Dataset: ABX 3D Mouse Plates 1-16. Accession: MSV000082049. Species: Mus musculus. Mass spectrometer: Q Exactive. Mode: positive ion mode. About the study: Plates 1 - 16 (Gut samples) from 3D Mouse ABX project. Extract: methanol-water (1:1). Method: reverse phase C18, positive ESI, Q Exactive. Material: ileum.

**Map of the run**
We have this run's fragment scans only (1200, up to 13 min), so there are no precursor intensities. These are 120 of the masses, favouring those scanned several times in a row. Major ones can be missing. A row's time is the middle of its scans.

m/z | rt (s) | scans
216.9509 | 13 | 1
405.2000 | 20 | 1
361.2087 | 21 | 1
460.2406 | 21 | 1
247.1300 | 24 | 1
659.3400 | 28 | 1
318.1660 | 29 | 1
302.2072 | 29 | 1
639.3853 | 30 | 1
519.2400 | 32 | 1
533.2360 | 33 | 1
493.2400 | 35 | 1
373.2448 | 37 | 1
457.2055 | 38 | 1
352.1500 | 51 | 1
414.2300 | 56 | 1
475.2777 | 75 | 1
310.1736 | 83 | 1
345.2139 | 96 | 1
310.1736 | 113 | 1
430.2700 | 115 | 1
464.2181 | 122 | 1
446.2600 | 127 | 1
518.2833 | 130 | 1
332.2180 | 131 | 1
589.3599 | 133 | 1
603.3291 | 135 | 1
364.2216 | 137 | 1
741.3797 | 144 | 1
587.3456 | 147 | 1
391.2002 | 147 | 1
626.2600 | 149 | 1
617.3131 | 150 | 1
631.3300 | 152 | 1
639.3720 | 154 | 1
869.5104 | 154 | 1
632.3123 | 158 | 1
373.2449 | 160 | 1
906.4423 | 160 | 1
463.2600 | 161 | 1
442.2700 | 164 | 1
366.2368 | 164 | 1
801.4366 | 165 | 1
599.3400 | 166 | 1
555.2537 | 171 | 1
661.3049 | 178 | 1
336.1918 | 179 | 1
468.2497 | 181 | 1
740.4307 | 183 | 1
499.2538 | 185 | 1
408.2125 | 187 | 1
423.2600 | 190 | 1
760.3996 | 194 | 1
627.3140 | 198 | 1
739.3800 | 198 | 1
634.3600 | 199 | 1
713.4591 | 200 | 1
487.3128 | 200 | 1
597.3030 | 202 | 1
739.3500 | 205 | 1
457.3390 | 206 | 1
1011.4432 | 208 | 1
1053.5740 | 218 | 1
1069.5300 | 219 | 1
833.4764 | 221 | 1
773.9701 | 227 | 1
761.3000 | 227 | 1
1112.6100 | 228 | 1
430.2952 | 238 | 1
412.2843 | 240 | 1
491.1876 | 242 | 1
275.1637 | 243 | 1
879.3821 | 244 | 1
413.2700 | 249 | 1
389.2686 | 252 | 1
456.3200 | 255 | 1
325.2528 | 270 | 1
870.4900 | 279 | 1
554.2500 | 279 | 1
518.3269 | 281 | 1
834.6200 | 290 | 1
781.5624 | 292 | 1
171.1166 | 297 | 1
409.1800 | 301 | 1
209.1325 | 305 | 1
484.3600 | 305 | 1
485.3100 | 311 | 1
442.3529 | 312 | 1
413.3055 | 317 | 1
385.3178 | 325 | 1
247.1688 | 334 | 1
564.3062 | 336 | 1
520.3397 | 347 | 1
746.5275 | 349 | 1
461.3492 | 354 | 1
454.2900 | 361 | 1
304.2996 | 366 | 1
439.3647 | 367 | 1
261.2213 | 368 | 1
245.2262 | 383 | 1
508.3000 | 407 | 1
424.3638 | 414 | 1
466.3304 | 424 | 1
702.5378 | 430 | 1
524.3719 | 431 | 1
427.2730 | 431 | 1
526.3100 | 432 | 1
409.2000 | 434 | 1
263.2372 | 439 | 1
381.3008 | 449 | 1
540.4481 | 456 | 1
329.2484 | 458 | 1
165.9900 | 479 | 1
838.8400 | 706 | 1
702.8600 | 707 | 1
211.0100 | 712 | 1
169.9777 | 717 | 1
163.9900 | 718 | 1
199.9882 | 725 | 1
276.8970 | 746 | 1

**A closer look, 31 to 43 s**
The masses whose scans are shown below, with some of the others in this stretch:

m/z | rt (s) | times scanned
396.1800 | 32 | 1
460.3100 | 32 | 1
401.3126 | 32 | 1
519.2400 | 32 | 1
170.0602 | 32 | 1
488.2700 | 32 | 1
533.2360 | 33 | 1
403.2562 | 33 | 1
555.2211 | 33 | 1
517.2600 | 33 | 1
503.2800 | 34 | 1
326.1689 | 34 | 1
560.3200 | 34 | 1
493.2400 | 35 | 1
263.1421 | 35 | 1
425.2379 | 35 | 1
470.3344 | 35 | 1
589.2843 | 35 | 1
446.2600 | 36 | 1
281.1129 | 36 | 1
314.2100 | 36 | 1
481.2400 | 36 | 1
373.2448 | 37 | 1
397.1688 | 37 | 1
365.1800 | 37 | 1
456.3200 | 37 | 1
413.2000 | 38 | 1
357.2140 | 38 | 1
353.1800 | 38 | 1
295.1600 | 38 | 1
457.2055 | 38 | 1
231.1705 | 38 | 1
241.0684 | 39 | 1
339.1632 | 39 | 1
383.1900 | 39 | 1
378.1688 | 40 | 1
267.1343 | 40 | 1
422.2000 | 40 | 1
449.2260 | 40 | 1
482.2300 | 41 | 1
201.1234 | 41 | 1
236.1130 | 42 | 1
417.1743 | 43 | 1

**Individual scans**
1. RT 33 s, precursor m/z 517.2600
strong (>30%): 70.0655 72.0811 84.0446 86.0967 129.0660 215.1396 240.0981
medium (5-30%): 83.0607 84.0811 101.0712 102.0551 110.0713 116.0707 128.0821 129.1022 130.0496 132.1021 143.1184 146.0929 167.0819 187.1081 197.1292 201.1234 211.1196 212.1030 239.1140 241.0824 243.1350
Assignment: C21H37N6O9+; most likely C21H36N6O9 as [M+H]+. No structure assigned. A better scan would help confirm this.
Peak assignments: 70.0655: C4H8N+; 72.0811: C4H10N+; 83.0607: C4H7N2+; 84.0446: C4H6NO+; 84.0811: C5H10N+; 86.0967: C5H12N+; 101.0712: C4H9N2O+; 102.0551: C4H8NO2+; 110.0713: C5H8N3+; 116.0707: C5H10NO2+; 128.0821: C5H10N3O+; 129.0660: C5H9N2O2+; 129.1022: C6H13N2O+; 130.0496: C5H8NO3+; 132.1021: C6H14NO2+; 143.1184: C7H15N2O+; 146.0929: C5H12N3O2+; 167.0819: C8H11N2O2+; 187.1081: C8H15N2O3+; 197.1292: C10H17N2O2+; 201.1234: C9H17N2O3+; 211.1196: C9H15N4O2+; 212.1030: C9H14N3O3+; 215.1396: C10H19N2O3+; 240.0981: C10H14N3O4+
Chance of each structure for C21H36N6O9 [M+H]+: CC(C)C(NC(=O)C(N)CO)C(=O)NC(CC(N)=O)C(=O)N1CCCC1C(=O)NC(C(=O)O)C(C)O (in silico) 0.10; something else 0.90

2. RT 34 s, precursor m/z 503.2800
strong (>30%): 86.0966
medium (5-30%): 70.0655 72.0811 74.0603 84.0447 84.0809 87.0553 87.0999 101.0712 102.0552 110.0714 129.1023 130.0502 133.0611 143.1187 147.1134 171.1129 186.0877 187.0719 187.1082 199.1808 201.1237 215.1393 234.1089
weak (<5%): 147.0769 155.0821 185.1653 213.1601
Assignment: Ion formula probably C21H39N6O8+. This ion alone may not settle the call.
Peak assignments: 70.0655: C4H8N+; 72.0811: C4H10N+; 74.0603: C3H8NO+; 84.0447: C4H6NO+; 84.0809: C5H10N+; 86.0966: C5H12N+; 87.0553: C3H7N2O+; 101.0712: C4H9N2O+; 102.0552: C4H8NO2+; 110.0714: C5H8N3+; 129.1023: C6H13N2O+; 130.0502: C5H8NO3+; 133.0611: C4H9N2O3+; 143.1187: C7H15N2O+; 147.1134: C6H15N2O2+; 171.1129: C8H15N2O2+; 186.0877: C7H12N3O3+; 187.0719: C7H11N2O4+; 187.1082: C8H15N2O3+; 199.1808: C11H23N2O+; 201.1237: C9H17N2O3+; 215.1393: C10H19N2O3+; 234.1089: C8H16N3O5+

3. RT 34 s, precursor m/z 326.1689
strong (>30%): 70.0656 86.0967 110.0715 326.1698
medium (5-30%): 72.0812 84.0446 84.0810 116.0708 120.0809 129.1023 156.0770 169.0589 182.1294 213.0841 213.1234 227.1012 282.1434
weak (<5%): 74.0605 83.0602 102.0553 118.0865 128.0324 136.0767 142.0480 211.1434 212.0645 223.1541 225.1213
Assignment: C13H25N3NaO5+; most likely C13H25N3O5 as [M+Na]+. No structure assigned.
Peak assignments: 70.0656: C4H8N+; 72.0812: C4H10N+; 74.0605: C3H8NO+; 83.0602: C4H7N2+; 84.0446: C4H6NO+; 84.0810: C5H10N+; 86.0967: C5H12N+; 102.0553: C4H8NO2+; 110.0715: C5H8N3+; 116.0708: C5H10NO2+; 118.0865: C5H12NO2+; 120.0809: C8H10N+; 128.0324: C3H7NNaO3+ loss of C10H18N2O2; 129.1023: C6H13N2O+ loss of C7H12NNaO4; 136.0767: C8H10NO+; 142.0480: C4H9NNaO3+ loss of C9H16N2O2; 156.0770: C6H10N3O2+ loss of C7H15NaO3; 169.0589: C5H10N2NaO3+ loss of C8H15NO2; 182.1294: C9H16N3O+ loss of C4H9NaO4; 211.1434: C11H19N2O2+ loss of C2H6NNaO3; 212.0645: C6H11N3NaO4+ loss of C7H14O; 213.0841: C7H14N2NaO4+ loss of C6H11NO; 213.1234: C10H17N2O3+ loss of C3H8NNaO2; 223.1541: C10H23O5+ loss of C3H2N3Na; 225.1213: C9H18N2NaO3+ loss of C4H7NO2; 227.1012: C8H16N2NaO4+ loss of C5H9NO; 282.1434: C11H21N3NaO4+ loss of C2H4O; 326.1698: C13H25N3NaO5+ precursor

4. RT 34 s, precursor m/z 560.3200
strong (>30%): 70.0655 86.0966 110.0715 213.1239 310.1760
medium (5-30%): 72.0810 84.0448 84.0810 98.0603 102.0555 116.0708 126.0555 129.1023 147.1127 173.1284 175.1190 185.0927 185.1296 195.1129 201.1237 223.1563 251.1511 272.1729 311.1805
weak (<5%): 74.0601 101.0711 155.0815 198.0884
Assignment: C27H42N7O6+; most likely C27H41N7O6 as [M+H]+. No structure assigned.
Peak assignments: 70.0655: C4H8N+; 72.0810: C4H10N+; 74.0601: C3H8NO+; 84.0448: C4H6NO+; 84.0810: C5H10N+; 86.0966: C5H12N+; 98.0603: C5H8NO+; 101.0711: C4H9N2O+; 102.0555: C4H8NO2+; 110.0715: C5H8N3+; 116.0708: C5H10NO2+; 126.0555: C6H8NO2+; 129.1023: C6H13N2O+; 147.1127: C6H15N2O2+; 155.0815: C7H11N2O2+; 173.1284: C8H17N2O2+; 175.1190: C6H15N4O2+; 185.0927: C8H13N2O3+; 185.1296: C9H17N2O2+; 195.1129: C10H15N2O2+; 198.0884: C8H12N3O3+; 201.1237: C9H17N2O3+; 213.1239: C10H17N2O3+; 223.1563: C11H19N4O+; 251.1511: C12H19N4O2+; 272.1729: C11H22N5O3+; 310.1760: C15H24N3O4+

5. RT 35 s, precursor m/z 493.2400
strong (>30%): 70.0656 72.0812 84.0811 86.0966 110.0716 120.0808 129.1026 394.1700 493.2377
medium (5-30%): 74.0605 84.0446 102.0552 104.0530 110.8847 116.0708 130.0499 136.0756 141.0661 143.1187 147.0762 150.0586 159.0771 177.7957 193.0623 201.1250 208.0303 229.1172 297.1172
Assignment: C20H34N6NaO7+; most likely C20H34N6O7 as [M+Na]+. No structure assigned. A better scan would help confirm this.
Peak assignments: 70.0656: C4H8N+; 72.0812: C4H10N+; 74.0605: C3H8NO+; 84.0446: C4H6NO+; 84.0811: C5H10N+; 86.0966: C5H12N+; 102.0552: C4H8NO2+; 110.0716: C5H8N3+; 116.0708: C5H10NO2+; 120.0808: C8H10N+; 129.1026: C6H13N2O+; 130.0499: C5H8NO3+; 136.0756: C8H10NO+; 141.0661: C6H9N2O2+; 143.1187: C7H15N2O+; 147.0762: C5H11N2O3+; 159.0771: C6H11N2O3+; 193.0623: C12H10NaO+; 201.1250: C12H18NaO+; 394.1700: C15H25N5NaO6+ loss of C5H9NO; 493.2377: C20H34N6NaO7+ precursor

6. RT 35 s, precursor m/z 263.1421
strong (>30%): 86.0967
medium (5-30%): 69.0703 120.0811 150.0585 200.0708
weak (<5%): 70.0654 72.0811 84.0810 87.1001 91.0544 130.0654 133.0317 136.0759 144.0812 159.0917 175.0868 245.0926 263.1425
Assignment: [M+H]+ of C11H22N2O3S; probably Leu-met, CSCCC(NC(=O)C(N)CC(C)C)C(=O)O or a near isomer.
Peak assignments: 69.0703: C5H9+ loss of C6H14N2O3S; 86.0967: C5H12N+ loss of C6H11NO3S; 120.0811: C8H10N+; 136.0759: C8H10NO+; 150.0585: C5H12NO2S+ loss of C6H11NO; 263.1425: C11H23N2O3S+ precursor
Chance of each structure for C11H22N2O3S [M+H]+: Leu-met, CSCCC(NC(=O)C(N)CC(C)C)C(=O)O 0.19; H-Ile-Met-OH, CCC(C)C(N)C(=O)NC(CCSC)C(=O)O 0.10; something else 0.71

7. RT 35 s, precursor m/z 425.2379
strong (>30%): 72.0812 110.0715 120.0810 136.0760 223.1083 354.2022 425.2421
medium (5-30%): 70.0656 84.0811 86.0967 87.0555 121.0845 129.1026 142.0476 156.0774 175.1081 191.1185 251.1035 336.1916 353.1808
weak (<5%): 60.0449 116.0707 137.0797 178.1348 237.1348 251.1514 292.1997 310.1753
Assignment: By mass alone: 136.0760 C8H10NO+, 129.1026 C6H13N2O+, 120.0810 C8H10N+, 110.0715 C5H8N3+, 87.0555 C3H7N2O+, 86.0967 C5H12N+, 84.0811 C5H10N+, 72.0812 C4H10N+, 70.0656 C4H8N+. Often a marker: 136.0760 (tyrosine immonium), 120.0810 (phenylalanine immonium), 110.0715 (histidine immonium); isomers are possible. No formula scored well. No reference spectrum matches.

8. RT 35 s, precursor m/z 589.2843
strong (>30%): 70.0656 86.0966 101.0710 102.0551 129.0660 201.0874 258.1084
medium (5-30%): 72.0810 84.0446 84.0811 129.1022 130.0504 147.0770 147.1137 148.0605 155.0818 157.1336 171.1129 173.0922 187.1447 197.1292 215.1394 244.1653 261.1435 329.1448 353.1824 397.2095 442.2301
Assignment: C24H41N6O11+; most likely C24H40N6O11 as [M+H]+. No structure assigned. Class: Carboxylic acids and derivatives.
Peak assignments: 70.0656: C4H8N+; 72.0810: C4H10N+; 84.0446: C4H6NO+; 84.0811: C5H10N+; 86.0966: C5H12N+; 101.0710: C4H9N2O+; 102.0551: C4H8NO2+; 129.0660: C5H9N2O2+; 129.1022: C6H13N2O+; 130.0504: C5H8NO3+; 147.0770: C5H11N2O3+; 147.1137: C6H15N2O2+; 148.0605: C5H10NO4+; 155.0818: C7H11N2O2+; 157.1336: C8H17N2O+; 171.1129: C8H15N2O2+; 173.0922: C7H13N2O3+; 187.1447: C9H19N2O2+; 197.1292: C10H17N2O2+; 201.0874: C8H13N2O4+; 215.1394: C10H19N2O3+; 244.1653: C11H22N3O3+; 258.1084: C10H16N3O5+

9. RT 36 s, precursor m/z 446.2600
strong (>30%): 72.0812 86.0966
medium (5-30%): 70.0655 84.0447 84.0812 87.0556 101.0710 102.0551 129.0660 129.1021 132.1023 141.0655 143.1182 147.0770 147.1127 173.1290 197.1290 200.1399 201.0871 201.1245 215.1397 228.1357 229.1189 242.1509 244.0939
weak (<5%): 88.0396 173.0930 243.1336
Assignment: C19H36N5O7+; most likely C19H35N5O7 as [M+H]+. No structure assigned. A better scan would help confirm this.
Peak assignments: 70.0655: C4H8N+; 72.0812: C4H10N+; 84.0447: C4H6NO+; 84.0812: C5H10N+; 86.0966: C5H12N+; 87.0556: C3H7N2O+; 101.0710: C4H9N2O+; 102.0551: C4H8NO2+; 129.0660: C5H9N2O2+; 129.1021: C6H13N2O+; 132.1023: C6H14NO2+; 141.0655: C6H9N2O2+; 143.1182: C7H15N2O+; 147.0770: C5H11N2O3+; 147.1127: C6H15N2O2+; 173.0930: C7H13N2O3+; 173.1290: C8H17N2O2+; 197.1290: C10H17N2O2+; 200.1399: C9H18N3O2+; 201.0871: C8H13N2O4+; 201.1245: C9H17N2O3+; 215.1397: C10H19N2O3+; 229.1189: C10H17N2O4+; 242.1509: C11H20N3O3+; 243.1336: C11H19N2O4+; 244.0939: C9H14N3O5+

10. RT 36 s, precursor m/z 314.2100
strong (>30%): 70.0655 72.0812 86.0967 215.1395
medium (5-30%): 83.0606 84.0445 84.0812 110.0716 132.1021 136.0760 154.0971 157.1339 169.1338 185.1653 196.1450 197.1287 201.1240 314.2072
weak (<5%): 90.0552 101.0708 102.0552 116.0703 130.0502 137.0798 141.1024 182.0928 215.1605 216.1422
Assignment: C15H28N3O4+; most likely C15H27N3O4 as [M+H]+. No structure assigned.
Peak assignments: 70.0655: C4H8N+; 72.0812: C4H10N+; 83.0606: C4H7N2+; 84.0445: C4H6NO+; 84.0812: C5H10N+; 86.0967: C5H12N+; 101.0708: C4H9N2O+; 102.0552: C4H8NO2+; 110.0716: C5H8N3+; 132.1021: C6H14NO2+ loss of C9H14N2O2; 136.0760: C8H10NO+ loss of C7H18N2O3; 141.1024: C7H13N2O+ loss of C8H15NO3; 154.0971: C7H12N3O+ loss of C8H16O3; 157.1339: C8H17N2O+ loss of C7H11NO3; 169.1338: C9H17N2O+ loss of C6H11NO3; 185.1653: C10H21N2O+ loss of C5H7NO3; 196.1450: C10H18N3O+ loss of C5H10O3; 197.1287: C10H17N2O2+ loss of C5H11NO2; 201.1240: C9H17N2O3+ loss of C6H11NO; 215.1395: C10H19N2O3+ loss of C5H9NO; 314.2072: C15H28N3O4+ precursor

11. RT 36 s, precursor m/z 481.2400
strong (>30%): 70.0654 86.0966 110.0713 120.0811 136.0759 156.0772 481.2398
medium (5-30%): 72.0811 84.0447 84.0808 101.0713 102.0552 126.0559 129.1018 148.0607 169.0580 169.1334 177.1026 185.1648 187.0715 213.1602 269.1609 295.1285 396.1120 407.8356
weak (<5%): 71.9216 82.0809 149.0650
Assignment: By mass alone: 136.0759 C8H10NO+, 126.0559 C6H8NO2+, 120.0811 C8H10N+, 110.0713 C5H8N3+, 102.0552 C4H8NO2+, 101.0713 C4H9N2O+, 86.0966 C5H12N+, 84.0808 C5H10N+, 84.0447 C4H6NO+, 72.0811 C4H10N+, 70.0654 C4H8N+. Often a marker: 136.0759 (tyrosine immonium), 120.0811 (phenylalanine immonium), 110.0713 (histidine immonium); isomers are possible. No formula scored well. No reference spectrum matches.

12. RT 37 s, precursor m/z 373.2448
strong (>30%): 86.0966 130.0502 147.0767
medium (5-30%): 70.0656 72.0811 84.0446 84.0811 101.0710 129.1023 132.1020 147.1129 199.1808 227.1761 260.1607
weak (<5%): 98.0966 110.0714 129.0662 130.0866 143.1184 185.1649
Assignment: Tentatively Ile-Ile-Gln, CCC(C)C(N)C(=O)NC(C(=O)NC(CCC(N)=O)C(=O)O)C(C)CC or a related isomer (C17H32N4O5, [M+H]+).
Peak assignments: 70.0656: C4H8N+; 72.0811: C4H10N+; 84.0446: C4H6NO+; 84.0811: C5H10N+; 86.0966: C5H12N+; 98.0966: C6H12N+; 101.0710: C4H9N2O+; 129.1023: C6H13N2O+; 130.0502: C5H8NO3+; 132.1020: C6H14NO2+; 147.0767: C5H11N2O3+; 147.1129: C6H15N2O2+; 185.1649: C10H21N2O+ loss of C7H12N2O4; 199.1808: C11H23N2O+ loss of C6H10N2O4; 227.1761: C12H23N2O2+ loss of C5H10N2O3; 260.1607: C11H22N3O4+ loss of C6H11NO
Chance of each structure for C17H32N4O5 [M+H]+: Ile-Ile-Gln, CCC(C)C(N)C(=O)NC(C(=O)NC(CCC(N)=O)C(=O)O)C(C)CC 0.12; Ile-Leu-Gln, CCC(C)C(N)C(=O)NC(CC(C)C)C(=O)NC(CCC(N)=O)C(=O)O 0.04; Leu-Leu-Gln, CC(C)CC(N)C(=O)NC(CC(C)C)C(=O)NC(CCC(N)=O)C(=O)O 0.03; something else 0.81

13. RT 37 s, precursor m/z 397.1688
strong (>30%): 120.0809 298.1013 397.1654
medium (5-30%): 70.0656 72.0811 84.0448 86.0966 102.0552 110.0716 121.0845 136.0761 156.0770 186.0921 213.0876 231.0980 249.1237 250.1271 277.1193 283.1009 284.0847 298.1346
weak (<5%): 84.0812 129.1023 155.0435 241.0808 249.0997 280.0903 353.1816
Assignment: By mass alone: 156.0770 C6H10N3O2+, 136.0761 C8H10NO+, 120.0809 C8H10N+, 102.0552 C4H8NO2+, 86.0966 C5H12N+, 84.0448 C4H6NO+, 72.0811 C4H10N+, 70.0656 C4H8N+. Often a marker: 136.0761 (tyrosine immonium), 120.0809 (phenylalanine immonium), 86.0966 (leucine or isoleucine immonium); isomers are possible. No formula scored well. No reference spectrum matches.

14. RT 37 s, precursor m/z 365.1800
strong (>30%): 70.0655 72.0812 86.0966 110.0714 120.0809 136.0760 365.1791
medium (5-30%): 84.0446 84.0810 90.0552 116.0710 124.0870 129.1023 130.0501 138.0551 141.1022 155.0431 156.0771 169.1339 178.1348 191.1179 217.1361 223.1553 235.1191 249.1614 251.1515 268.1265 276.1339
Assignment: C15H26N4NaO5+; most likely C15H26N4O5 as [M+Na]+. No structure assigned. This ion alone may not settle the call.
Peak assignments: 70.0655: C4H8N+; 72.0812: C4H10N+; 84.0446: C4H6NO+; 84.0810: C5H10N+; 86.0966: C5H12N+; 90.0552: C3H8NO2+; 110.0714: C5H8N3+; 116.0710: C5H10NO2+; 120.0809: C8H10N+; 124.0870: C6H10N3+; 129.1023: C6H13N2O+; 130.0501: C5H8NO3+; 136.0760: C8H10NO+; 138.0551: C7H8NO2+; 141.1022: C7H13N2O+; 155.0431: C4H8N2NaO3+; 156.0771: C6H10N3O2+; 169.1339: C9H17N2O+ loss of C6H9N2NaO4; 178.1348: C10H16N3+ loss of C5H10NNaO5; 191.1179: C11H15N2O+ loss of C4H11N2NaO4; 235.1191: C11H15N4O2+; 249.1614: C14H21N2O2+ loss of CH5N2NaO3; 251.1515: C12H19N4O2+ loss of C3H7NaO3; 268.1265: C10H19N3NaO4+ loss of C5H7NO; 276.1339: C14H18N3O3+; 365.1791: C15H26N4NaO5+ precursor

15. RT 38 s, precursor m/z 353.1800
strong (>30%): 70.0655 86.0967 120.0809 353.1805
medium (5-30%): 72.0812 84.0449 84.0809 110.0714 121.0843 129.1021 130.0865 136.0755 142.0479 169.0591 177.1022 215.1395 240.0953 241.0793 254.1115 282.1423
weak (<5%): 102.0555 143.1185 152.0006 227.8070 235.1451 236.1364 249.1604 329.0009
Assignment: By mass alone: 143.1185 C7H15N2O+, 130.0865 C6H12NO2+, 120.0809 C8H10N+, 110.0714 C5H8N3+, 102.0555 C4H8NO2+, 86.0967 C5H12N+, 84.0809 C5H10N+, 84.0449 C4H6NO+, 72.0812 C4H10N+, 70.0655 C4H8N+. Often a marker: 120.0809 (phenylalanine immonium), 110.0714 (histidine immonium), 86.0967 (leucine or isoleucine immonium); isomers are possible. No formula scored well. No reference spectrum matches.

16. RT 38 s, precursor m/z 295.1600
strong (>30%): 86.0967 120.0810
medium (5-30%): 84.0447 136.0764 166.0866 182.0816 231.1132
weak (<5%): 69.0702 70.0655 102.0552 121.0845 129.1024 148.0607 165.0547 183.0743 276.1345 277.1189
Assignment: By mass alone: 136.0764 C8H10NO+, 120.0810 C8H10N+, 86.0967 C5H12N+, 84.0447 C4H6NO+. Often a marker: 120.0810 (phenylalanine immonium), 86.0967 (leucine or isoleucine immonium); isomers are possible. No formula scored well. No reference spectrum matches.

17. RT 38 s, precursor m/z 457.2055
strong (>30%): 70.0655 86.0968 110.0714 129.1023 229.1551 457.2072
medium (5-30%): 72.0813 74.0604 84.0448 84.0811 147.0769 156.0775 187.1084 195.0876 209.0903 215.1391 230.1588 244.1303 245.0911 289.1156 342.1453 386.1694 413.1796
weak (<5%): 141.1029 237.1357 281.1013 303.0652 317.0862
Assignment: C21H30N4NaO6+; most likely C21H30N4O6 as [M+Na]+. No structure assigned. Class: Polypeptides.
Peak assignments: 70.0655: C4H8N+; 72.0813: C4H10N+; 74.0604: C3H8NO+; 84.0448: C4H6NO+; 84.0811: C5H10N+; 86.0968: C5H12N+; 110.0714: C5H8N3+; 129.1023: C6H13N2O+; 141.1029: C7H13N2O+; 147.0769: C5H11N2O3+; 156.0775: C6H10N3O2+; 187.1084: C8H15N2O3+; 209.0903: C8H14N2NaO3+; 215.1391: C10H19N2O3+; 229.1551: C11H21N2O3+; 245.0911: C11H14N2NaO3+; 317.0862: C12H14N4NaO5+ loss of C9H16O; 342.1453: C18H20N3O4+; 386.1694: C18H25N3NaO5+ loss of C3H5NO; 413.1796: C19H26N4NaO5+ loss of C2H4O; 457.2072: C21H30N4NaO6+ precursor
Chance of each structure for C21H30N4O6 [M+Na]+: CC(NC(=O)C1CCCN1C(=O)C(NC(=O)C(N)Cc1ccccc1)C(C)O)C(=O)O (in silico) 0.08; CC(NC(=O)C1CCCN1C(=O)C(Cc1ccccc1)NC(=O)C(N)C(C)O)C(=O)O (in silico) 0.05; something else 0.87

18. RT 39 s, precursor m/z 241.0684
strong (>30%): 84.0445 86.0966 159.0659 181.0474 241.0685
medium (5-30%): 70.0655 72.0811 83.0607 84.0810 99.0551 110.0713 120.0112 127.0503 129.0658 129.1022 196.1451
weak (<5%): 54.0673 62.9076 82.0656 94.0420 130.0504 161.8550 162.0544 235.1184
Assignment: Losses from the precursor: C2H4O2 to 181.0474. By mass alone: 129.0658 C5H9N2O2+, 110.0713 C5H8N3+, 99.0551 C4H7N2O+, 84.0445 C4H6NO+, 83.0607 C4H7N2+, 70.0655 C4H8N+. Often a marker: 84.0445 (glutamate or glutamine fragment), 70.0655 (proline immonium); isomers are possible. No formula scored well. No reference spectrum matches.

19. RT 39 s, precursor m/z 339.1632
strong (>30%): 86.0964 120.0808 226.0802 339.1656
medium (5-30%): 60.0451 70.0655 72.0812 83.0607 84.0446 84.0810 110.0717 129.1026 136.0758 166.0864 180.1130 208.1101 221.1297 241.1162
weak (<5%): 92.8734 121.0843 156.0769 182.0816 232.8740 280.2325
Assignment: Ion formula probably C13H24N4NaO5+.
Peak assignments: 60.0451: C2H6NO+; 70.0655: C4H8N+; 72.0812: C4H10N+; 83.0607: C4H7N2+; 84.0446: C4H6NO+; 84.0810: C5H10N+; 86.0964: C5H12N+; 110.0717: C5H8N3+; 120.0808: C8H10N+; 129.1026: C6H13N2O+; 136.0758: C8H10NO+; 156.0769: C6H10N3O2+ loss of C7H14NNaO3; 166.0864: C9H12NO2+ loss of C4H12N3NaO3; 180.1130: C9H14N3O+ loss of C4H10NNaO4; 182.0816: C9H12NO3+ loss of C4H12N3NaO2; 221.1297: C12H17N2O2+; 226.0802: C7H13N3NaO4+ loss of C6H11NO; 241.1162: C9H18N2NaO4+ loss of C4H6N2O; 339.1656: C13H24N4NaO5+ precursor

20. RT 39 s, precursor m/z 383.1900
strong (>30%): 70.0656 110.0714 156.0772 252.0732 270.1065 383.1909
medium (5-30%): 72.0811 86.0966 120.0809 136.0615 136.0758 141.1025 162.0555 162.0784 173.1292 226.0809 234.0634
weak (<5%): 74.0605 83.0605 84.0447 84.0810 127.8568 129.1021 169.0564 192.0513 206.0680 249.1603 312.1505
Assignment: Ion formula probably C15H28N4NaO6+.
Peak assignments: 70.0656: C4H8N+; 72.0811: C4H10N+; 84.0447: C4H6NO+; 86.0966: C5H12N+; 110.0714: C5H8N3+; 120.0809: C8H10N+; 136.0615: C4H10NO4+; 136.0758: C8H10NO+; 141.1025: C7H13N2O+; 156.0772: C6H10N3O2+; 162.0555: C9H8NO2+; 162.0784: C9H10N2O+•; 173.1292: C8H17N2O2+; 226.0809: C7H13N3NaO4+ loss of C8H15NO2; 252.0732: C9H13N2NaO5+•; 270.1065: C9H17N3NaO5+ loss of C6H11NO; 383.1909: C15H28N4NaO6+ precursor

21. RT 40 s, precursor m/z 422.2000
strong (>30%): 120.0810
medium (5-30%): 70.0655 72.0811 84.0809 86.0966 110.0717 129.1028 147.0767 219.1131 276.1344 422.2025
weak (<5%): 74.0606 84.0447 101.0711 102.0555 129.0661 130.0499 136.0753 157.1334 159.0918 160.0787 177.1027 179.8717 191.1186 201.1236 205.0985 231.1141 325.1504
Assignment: Ion formula probably C17H29N5NaO6+. This ion alone may not settle the call.
Peak assignments: 70.0655: C4H8N+; 72.0811: C4H10N+; 84.0447: C4H6NO+; 84.0809: C5H10N+; 86.0966: C5H12N+; 110.0717: C5H8N3+; 120.0810: C8H10N+; 129.1028: C6H13N2O+; 136.0753: C8H10NO+; 147.0767: C5H11N2O3+; 219.1131: C12H15N2O2+; 276.1344: C14H18N3O3+; 422.2025: C17H29N5NaO6+ precursor

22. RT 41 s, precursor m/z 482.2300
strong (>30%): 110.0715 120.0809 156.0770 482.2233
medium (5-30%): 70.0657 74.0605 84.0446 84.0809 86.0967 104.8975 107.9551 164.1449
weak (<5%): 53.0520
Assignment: Ion formula probably C22H33N4O8+. The selected precursor is its M+1 isotope peak.

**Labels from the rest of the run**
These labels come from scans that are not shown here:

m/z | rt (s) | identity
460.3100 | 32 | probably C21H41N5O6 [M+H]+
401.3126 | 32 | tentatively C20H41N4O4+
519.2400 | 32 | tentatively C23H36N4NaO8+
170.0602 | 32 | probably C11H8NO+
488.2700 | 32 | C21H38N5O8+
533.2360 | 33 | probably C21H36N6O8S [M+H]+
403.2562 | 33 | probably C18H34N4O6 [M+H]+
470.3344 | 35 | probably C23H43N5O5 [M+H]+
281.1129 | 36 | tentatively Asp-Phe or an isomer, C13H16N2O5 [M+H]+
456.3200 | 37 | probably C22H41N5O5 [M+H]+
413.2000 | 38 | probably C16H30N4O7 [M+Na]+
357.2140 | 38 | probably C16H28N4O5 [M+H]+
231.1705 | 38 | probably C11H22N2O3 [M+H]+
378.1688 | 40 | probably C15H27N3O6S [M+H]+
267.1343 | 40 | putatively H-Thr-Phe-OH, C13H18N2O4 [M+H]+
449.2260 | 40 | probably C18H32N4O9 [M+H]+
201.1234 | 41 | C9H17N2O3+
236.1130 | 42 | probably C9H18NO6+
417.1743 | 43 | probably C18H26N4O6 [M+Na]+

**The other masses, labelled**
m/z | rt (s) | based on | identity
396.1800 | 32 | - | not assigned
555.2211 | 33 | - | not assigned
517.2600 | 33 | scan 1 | probably C21H36N6O9 [M+H]+
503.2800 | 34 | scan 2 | tentatively C21H39N6O8+
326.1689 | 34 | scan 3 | probably C13H25N3O5 [M+Na]+
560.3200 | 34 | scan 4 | probably C27H41N7O6 [M+H]+
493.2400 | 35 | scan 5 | probably C20H34N6O7 [M+Na]+
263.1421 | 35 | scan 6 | likely Leu-met or an isomer, C11H22N2O3S [M+H]+
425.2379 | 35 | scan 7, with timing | probably [M+Na]+ of the molecule that gives 403.2562 (C18H34N4O6)
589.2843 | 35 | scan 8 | probably C24H40N6O11 [M+H]+
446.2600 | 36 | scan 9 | probably C19H35N5O7 [M+H]+
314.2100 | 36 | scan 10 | probably C15H27N3O4 [M+H]+
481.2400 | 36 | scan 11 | not assigned
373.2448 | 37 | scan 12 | tentatively Ile-Ile-Gln or an isomer, C17H32N4O5 [M+H]+
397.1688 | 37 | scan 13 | not assigned
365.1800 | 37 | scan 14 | probably C15H26N4O5 [M+Na]+
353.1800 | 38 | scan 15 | not assigned
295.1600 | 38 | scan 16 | not assigned
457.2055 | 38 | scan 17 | probably C21H30N4O6 [M+Na]+
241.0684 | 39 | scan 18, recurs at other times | not assigned (perhaps background, or a peak's tail)
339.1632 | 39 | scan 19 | tentatively C13H24N4NaO5+
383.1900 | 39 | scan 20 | tentatively C15H28N4NaO6+
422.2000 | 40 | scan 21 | tentatively C17H29N5NaO6+
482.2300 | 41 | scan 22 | perhaps an isotope peak of C22H33N4O8+

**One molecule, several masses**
- At 33 s, 2 masses probably come from one molecule, C18H34N4O6: 403.2562 [M+H]+ and 425.2379 [M+Na]+.